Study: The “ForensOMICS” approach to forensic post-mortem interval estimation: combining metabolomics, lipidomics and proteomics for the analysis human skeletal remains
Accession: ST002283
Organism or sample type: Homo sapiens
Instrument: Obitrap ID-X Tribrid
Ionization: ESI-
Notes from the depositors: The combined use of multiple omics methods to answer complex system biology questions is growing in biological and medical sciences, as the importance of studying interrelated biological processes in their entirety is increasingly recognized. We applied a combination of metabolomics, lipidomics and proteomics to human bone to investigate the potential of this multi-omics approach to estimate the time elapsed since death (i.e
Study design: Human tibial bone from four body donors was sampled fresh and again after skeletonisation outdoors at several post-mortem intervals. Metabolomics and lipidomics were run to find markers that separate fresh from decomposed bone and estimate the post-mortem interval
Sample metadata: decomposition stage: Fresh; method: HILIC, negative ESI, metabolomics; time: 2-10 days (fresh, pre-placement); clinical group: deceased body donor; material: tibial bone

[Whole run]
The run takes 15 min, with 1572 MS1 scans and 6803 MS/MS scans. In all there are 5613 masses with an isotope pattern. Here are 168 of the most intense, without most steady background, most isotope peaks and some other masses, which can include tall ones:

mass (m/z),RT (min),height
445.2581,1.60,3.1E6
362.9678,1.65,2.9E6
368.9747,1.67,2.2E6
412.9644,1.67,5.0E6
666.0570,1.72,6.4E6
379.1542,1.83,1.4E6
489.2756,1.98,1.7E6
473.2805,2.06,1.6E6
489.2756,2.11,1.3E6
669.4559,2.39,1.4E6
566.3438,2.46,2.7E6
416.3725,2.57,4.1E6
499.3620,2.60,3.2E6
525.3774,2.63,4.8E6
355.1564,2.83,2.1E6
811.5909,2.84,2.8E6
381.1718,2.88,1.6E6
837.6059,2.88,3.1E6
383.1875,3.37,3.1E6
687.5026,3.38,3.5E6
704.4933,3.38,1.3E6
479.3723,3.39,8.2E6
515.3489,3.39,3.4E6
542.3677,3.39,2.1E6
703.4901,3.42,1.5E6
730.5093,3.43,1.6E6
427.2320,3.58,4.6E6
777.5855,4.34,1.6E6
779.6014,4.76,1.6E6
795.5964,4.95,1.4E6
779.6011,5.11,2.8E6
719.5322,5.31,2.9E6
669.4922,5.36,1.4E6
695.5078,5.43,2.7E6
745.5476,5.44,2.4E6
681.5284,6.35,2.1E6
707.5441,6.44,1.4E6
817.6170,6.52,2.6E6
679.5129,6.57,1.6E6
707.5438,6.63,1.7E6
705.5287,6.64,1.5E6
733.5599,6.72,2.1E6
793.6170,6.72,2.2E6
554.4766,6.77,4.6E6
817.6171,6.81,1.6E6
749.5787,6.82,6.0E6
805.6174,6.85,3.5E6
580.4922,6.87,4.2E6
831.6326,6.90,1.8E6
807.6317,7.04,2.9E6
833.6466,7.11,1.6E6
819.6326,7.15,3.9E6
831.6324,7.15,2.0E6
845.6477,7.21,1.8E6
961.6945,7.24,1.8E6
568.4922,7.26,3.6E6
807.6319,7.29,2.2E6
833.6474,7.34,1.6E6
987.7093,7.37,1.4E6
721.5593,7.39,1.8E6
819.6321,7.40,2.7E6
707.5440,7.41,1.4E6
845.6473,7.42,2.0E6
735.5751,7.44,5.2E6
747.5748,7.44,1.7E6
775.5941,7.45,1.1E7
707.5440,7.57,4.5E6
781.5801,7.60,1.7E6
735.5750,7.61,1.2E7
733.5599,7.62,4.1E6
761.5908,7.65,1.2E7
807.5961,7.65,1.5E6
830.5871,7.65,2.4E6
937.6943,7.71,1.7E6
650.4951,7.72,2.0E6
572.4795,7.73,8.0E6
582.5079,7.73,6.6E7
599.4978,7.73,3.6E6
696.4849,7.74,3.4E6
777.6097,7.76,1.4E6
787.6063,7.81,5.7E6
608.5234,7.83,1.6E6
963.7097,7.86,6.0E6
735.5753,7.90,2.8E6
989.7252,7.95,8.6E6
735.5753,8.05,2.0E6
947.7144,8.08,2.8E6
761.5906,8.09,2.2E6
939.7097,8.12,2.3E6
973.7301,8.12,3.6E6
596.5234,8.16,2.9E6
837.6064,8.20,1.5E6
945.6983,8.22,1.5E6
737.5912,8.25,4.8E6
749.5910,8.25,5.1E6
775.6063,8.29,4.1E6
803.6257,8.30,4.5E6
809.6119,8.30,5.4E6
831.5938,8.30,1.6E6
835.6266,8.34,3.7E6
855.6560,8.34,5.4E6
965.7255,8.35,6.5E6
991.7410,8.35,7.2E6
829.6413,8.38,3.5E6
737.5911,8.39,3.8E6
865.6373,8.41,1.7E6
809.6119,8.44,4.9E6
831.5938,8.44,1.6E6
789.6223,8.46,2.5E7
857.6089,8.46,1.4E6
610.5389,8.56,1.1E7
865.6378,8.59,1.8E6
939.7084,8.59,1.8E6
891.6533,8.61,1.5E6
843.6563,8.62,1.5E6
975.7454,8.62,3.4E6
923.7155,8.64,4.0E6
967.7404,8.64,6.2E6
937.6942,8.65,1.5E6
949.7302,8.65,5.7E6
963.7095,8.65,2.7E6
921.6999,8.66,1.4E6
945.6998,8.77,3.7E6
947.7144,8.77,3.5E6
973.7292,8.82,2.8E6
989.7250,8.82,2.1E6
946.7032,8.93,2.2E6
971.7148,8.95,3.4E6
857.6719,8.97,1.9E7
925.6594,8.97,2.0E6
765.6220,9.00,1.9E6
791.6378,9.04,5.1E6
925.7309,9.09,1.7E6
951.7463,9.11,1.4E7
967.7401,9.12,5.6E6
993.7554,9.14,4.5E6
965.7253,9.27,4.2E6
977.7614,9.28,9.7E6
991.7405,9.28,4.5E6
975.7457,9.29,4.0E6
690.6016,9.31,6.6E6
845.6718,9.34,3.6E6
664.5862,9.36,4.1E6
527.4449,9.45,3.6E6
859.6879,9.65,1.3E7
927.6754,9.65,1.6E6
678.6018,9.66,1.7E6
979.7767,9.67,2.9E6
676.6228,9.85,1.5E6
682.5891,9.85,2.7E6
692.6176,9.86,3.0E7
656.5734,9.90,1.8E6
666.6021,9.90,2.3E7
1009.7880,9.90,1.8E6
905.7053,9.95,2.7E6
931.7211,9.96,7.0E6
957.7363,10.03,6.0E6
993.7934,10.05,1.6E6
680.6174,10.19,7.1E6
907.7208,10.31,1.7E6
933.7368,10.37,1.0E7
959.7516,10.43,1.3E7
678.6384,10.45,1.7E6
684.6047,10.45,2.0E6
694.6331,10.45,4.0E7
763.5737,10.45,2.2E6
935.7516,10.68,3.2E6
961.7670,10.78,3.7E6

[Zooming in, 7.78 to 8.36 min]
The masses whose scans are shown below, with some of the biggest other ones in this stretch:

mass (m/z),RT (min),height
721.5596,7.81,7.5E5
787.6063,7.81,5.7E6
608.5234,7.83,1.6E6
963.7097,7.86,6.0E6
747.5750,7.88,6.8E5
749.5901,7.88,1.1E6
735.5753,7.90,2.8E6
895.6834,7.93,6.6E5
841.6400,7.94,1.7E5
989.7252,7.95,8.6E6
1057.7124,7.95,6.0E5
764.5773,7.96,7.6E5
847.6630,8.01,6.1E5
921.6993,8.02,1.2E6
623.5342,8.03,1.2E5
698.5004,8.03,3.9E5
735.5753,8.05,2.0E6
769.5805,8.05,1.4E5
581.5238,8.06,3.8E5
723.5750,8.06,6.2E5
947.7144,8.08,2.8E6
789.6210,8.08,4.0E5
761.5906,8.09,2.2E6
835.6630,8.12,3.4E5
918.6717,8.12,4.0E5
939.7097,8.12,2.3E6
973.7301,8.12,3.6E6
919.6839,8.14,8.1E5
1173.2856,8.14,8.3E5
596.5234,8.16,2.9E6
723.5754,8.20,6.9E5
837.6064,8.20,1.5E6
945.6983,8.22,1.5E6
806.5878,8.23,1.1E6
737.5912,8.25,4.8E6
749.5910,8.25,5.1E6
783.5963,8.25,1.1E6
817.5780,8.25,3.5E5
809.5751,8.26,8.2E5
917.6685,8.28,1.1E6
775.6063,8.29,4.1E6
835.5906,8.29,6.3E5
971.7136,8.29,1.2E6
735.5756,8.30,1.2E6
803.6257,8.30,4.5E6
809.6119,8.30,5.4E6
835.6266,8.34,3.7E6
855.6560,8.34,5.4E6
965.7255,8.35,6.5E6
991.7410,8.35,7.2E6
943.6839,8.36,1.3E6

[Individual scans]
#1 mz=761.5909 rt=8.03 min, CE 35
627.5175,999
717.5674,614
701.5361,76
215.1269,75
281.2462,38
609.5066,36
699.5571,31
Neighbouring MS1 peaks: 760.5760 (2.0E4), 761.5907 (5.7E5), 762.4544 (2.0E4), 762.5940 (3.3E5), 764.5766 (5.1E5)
Ion formula probably C46H81O8-.
Peak formulas, by exact mass: 717.5674 = C44H77O7-; 701.5361 = C43H73O7-; 215.1269 = C11H19O4-

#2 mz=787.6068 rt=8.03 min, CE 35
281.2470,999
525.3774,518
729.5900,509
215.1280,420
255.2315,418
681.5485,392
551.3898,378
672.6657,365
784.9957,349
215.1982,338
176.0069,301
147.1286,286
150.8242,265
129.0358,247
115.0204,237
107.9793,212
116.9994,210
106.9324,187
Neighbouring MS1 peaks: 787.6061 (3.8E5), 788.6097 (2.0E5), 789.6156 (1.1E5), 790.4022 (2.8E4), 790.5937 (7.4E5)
Ion formula probably C48H83O8-. A better scan would help confirm this.

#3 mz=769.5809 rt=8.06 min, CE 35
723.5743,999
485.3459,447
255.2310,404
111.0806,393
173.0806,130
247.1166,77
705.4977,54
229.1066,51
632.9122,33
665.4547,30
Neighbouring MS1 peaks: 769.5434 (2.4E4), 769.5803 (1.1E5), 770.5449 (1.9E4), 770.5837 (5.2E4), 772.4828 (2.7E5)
Composition C44H81O10-; not identified further. (p = 1.00). Likely class: Glycerolipids.
Peak formulas, by exact mass: 723.5743 = C43H79O8-; 485.3459 = C27H49O7-; 255.2310 = C16H31O2-; 247.1166 = C11H19O6-; 229.1066 = C11H17O5-; 173.0806 = C8H13O4-; 111.0806 = C7H11O-

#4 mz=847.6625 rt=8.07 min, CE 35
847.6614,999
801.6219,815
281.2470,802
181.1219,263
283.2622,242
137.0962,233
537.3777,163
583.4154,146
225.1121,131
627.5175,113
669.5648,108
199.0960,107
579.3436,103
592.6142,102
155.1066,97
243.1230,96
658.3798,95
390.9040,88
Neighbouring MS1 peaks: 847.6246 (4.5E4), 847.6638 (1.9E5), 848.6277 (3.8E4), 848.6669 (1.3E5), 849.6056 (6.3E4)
Ion formula probably C51H91O9-.
Peak formulas, by exact mass: 847.6614 = C51H91O9- precursor; 801.6219 = C49H85O8-; 669.5648 = C40H77O7-; 627.5175 = C37H71O7-; 583.4154 = C33H59O8-; 537.3777 = C31H53O7-; 283.2622 = C18H35O2-; 281.2470 = C18H33O2-; 243.1230 = C12H19O5-; 225.1121 = C12H17O4-; 199.0960 = C10H15O4-; 181.1219 = C11H17O2-; 155.1066 = C9H15O2-; 137.0962 = C9H13O-

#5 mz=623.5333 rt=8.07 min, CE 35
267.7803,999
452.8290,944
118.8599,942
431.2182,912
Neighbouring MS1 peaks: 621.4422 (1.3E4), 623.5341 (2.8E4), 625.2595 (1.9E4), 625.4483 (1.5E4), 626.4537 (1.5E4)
Reads as inorganic or metal-containing ion. (p = 0.65)

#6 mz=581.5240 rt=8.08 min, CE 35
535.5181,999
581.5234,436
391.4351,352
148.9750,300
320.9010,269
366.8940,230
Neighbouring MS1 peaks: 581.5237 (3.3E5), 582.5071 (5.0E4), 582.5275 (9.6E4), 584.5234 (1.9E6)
Ion formula probably C35H69N2O4-.

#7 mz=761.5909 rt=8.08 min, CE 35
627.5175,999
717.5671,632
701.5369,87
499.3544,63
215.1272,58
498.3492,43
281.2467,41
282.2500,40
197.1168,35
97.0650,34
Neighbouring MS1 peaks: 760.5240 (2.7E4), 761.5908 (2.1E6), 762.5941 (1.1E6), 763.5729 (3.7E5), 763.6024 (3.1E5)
Ion formula probably C46H81O8-.
Peak formulas, by exact mass: 717.5671 = C44H77O7-; 701.5369 = C43H73O7-; 281.2467 = C18H33O2-; 215.1272 = C11H19O4-

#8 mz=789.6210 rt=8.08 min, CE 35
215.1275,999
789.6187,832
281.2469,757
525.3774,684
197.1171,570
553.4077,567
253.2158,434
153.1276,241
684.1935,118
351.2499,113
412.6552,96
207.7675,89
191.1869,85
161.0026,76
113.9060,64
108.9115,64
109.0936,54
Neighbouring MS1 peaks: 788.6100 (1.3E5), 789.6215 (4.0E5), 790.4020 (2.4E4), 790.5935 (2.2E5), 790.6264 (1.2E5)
Ion formula probably C48H85O8-.
Peak formulas, by exact mass: 789.6187 = C48H85O8- precursor; 553.4077 = C32H57O7-; 525.3774 = C30H53O7-; 351.2499 = C21H35O4-; 281.2469 = C18H33O2-; 253.2158 = C16H29O2-; 215.1275 = C11H19O4-; 197.1171 = C11H17O3-; 153.1276 = C10H17O-

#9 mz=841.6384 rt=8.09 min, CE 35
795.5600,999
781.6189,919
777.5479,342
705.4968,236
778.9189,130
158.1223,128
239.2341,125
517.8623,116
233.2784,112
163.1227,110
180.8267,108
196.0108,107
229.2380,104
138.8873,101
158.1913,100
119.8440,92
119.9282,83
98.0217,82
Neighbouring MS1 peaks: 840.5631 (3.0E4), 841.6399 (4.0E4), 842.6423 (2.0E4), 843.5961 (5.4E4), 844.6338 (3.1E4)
Composition C47H90N2O8P-; not identified further. A better scan would help confirm this. Some main peaks are unassigned, so the spectrum may be mixed.

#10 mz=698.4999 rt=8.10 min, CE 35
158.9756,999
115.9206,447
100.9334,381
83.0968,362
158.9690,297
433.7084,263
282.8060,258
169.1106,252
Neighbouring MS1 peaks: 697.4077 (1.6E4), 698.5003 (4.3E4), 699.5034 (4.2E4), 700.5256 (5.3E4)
Reads as inorganic or metal-containing ion. (p = 0.65)

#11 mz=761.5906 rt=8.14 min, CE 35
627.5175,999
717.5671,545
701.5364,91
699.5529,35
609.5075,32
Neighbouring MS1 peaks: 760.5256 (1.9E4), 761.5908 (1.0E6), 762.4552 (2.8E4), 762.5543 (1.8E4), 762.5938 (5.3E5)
Ion formula probably C46H81O8-.
Peak formulas, by exact mass: 717.5671 = C44H77O7-; 701.5364 = C43H73O7-

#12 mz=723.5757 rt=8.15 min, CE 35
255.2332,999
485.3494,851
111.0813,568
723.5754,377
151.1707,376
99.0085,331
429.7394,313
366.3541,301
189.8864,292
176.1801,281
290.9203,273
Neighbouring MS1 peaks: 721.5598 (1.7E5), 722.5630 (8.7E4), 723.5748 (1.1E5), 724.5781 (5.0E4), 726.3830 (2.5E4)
Ion C43H79O8-, likely [M-H]- of C43H80O8; structure open. (p = 0.93). Likely class: Glycerolipids. A better scan would help confirm this.
Peak formulas, by exact mass: 723.5754 = C43H79O8- precursor; 485.3494 = C27H49O7-; 255.2332 = C16H31O2-; 111.0813 = C7H11O-; 99.0085 = C4H3O3-

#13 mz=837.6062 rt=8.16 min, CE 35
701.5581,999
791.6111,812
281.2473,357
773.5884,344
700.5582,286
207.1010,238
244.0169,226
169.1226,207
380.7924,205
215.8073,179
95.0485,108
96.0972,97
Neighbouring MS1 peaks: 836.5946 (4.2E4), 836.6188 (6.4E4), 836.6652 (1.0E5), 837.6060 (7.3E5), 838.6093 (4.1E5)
Ion formula probably C45H87N2NaO8P-. Another ion of the same compound would help confirm this. (p = 0.64).
Peak formulas, by exact mass: 169.1226 = C10H17O2-

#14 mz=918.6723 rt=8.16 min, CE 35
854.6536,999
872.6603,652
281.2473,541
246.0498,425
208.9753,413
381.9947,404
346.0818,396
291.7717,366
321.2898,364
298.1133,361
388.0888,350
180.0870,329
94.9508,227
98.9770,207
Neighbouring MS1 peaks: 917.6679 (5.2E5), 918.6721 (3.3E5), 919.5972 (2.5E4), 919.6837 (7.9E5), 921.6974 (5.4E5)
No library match. No formula scored well. Neutral losses: CH2O2 to 872.6603, CH2O2 + H2O to 854.6536.

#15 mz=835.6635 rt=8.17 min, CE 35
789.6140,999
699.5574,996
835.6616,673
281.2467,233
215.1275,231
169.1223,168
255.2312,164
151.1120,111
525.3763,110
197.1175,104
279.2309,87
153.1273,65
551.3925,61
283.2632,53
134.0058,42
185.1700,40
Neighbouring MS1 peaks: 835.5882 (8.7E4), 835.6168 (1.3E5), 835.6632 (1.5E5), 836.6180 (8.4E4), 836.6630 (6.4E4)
Ion formula probably C50H91O9-. A better scan would help confirm this. Some main peaks are unassigned, so the spectrum may be mixed. The spectrum may be mixed.

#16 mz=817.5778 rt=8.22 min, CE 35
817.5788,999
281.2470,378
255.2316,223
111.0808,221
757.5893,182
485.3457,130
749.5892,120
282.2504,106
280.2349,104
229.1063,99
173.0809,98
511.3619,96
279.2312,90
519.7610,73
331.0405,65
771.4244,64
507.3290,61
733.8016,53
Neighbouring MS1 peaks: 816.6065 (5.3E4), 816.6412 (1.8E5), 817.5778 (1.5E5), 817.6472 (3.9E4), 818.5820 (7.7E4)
Ion C46H82NaO10-, likely [M-H+HCOONa]- of C45H82O8; structure open. Another ion of the same compound would help confirm this. (p = 0.90).
Peak formulas, by exact mass: 817.5788 = C46H82NaO10- precursor; 255.2316 = C16H31O2-; 173.0809 = C8H13O4-; 111.0808 = C7H11O-

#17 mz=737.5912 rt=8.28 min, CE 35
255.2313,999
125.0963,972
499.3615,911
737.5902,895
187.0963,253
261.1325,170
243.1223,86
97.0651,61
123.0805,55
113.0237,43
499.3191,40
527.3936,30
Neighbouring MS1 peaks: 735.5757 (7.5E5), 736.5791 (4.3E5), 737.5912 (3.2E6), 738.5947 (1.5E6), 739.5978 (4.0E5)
Ion formula probably C44H81O8-.
Peak formulas, by exact mass: 737.5902 = C44H81O8- precursor; 499.3615 = C28H51O7-; 261.1325 = C12H21O6-; 255.2313 = C16H31O2-; 243.1223 = C12H19O5-; 187.0963 = C9H15O4-; 125.0963 = C8H13O-; 123.0805 = C8H11O-; 113.0237 = C5H5O3-; 97.0651 = C6H9O-

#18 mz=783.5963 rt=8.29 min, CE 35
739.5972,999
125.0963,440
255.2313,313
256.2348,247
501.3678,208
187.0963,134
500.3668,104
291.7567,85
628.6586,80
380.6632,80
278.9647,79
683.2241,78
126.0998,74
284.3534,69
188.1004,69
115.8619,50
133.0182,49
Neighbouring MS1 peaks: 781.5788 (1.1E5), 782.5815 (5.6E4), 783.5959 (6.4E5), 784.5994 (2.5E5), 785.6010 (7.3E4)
Composition C45H83O10-; not identified further. Another ion of the same compound would help confirm this.

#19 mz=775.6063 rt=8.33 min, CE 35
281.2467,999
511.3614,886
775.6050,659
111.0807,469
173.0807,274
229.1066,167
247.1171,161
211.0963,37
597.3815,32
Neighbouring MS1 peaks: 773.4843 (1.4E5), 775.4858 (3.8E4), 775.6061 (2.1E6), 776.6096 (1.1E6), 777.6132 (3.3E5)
Ion formula probably C47H83O8-.
Peak formulas, by exact mass: 775.6050 = C47H83O8- precursor; 511.3614 = C29H51O7-; 281.2467 = C18H33O2-; 247.1171 = C11H19O6-; 229.1066 = C11H17O5-; 173.0807 = C8H13O4-; 111.0807 = C7H11O-

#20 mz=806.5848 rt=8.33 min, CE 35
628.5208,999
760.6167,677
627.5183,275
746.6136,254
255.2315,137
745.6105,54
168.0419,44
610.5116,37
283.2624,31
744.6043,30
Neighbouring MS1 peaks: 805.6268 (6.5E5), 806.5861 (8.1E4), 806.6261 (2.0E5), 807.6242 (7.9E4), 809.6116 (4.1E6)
Probably PC 34:0, C42H84NO8P, as [M+HCOO]-. A better scan would help confirm this. (p = 0.88) The spectrum may be mixed.
Peak formulas, by exact mass: 627.5183 = C37H71O7-; 255.2315 = C16H31O2-; 168.0419 = C4H11NO4P-

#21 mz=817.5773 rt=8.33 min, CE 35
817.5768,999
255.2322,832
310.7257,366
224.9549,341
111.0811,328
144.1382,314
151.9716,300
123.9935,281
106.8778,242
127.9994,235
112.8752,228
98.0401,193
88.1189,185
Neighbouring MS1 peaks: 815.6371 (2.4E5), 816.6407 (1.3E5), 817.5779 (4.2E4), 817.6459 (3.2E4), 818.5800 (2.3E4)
Ion formula probably C46H82NaO10-. Another ion of the same compound would help confirm this.

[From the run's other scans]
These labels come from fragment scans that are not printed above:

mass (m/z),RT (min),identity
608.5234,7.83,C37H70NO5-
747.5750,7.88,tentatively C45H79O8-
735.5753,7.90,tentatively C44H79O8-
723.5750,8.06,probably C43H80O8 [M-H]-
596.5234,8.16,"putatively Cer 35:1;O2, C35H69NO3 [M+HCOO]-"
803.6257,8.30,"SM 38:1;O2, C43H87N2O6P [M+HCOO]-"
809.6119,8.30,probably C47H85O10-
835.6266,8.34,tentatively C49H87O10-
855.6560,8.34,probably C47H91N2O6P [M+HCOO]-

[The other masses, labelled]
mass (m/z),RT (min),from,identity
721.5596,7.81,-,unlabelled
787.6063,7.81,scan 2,tentatively C48H83O8-
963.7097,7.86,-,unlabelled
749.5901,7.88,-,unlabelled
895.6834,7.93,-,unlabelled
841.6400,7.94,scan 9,probably C47H90N2O8P- (the spectrum may be mixed)
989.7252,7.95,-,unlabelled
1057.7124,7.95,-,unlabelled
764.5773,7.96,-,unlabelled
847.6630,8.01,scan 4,tentatively C51H91O9-
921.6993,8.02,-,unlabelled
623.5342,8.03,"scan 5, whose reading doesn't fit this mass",unlabelled
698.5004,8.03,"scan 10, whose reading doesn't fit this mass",unlabelled
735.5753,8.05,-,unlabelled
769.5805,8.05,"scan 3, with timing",probably [M+HCOO]- of the molecule that gives 723.5750 (C43H80O8)
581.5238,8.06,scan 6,tentatively C35H69N2O4-
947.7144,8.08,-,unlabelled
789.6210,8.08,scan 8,tentatively C48H85O8-
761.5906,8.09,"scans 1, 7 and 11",tentatively C46H81O8-
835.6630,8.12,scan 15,tentatively C50H91O9- (the spectrum may be mixed)
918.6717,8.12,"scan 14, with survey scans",probably an isotope peak of 917.6682
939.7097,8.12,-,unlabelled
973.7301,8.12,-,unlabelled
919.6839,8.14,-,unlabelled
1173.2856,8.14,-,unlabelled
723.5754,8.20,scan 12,probably C43H80O8 [M-H]-
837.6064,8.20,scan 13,tentatively C45H87N2NaO8P-
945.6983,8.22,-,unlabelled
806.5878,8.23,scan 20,"likely PC 34:0, C42H84NO8P [M+HCOO]- (the spectrum may be mixed)"
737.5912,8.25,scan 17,tentatively C44H81O8-
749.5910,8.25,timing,probably [M-H]- of the molecule that gives 817.5780 (C45H82O8)
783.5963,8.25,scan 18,probably C45H83O10-
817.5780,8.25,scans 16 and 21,probably C45H82O8 [M-H+HCOONa]-
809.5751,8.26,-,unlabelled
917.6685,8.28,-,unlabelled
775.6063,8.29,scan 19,tentatively C47H83O8-
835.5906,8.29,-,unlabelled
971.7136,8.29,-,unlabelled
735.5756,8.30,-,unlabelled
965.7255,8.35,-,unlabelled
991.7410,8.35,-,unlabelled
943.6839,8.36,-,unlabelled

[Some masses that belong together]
- At 8.06 min, 2 masses probably come from one molecule, C43H80O8: 723.5750 [M-H]- and 769.5805 [M+HCOO]-.
- At 8.25 min, 2 masses probably come from one molecule, C45H82O8: 817.5780 [M-H+HCOONa]- and 749.5910 [M-H]-.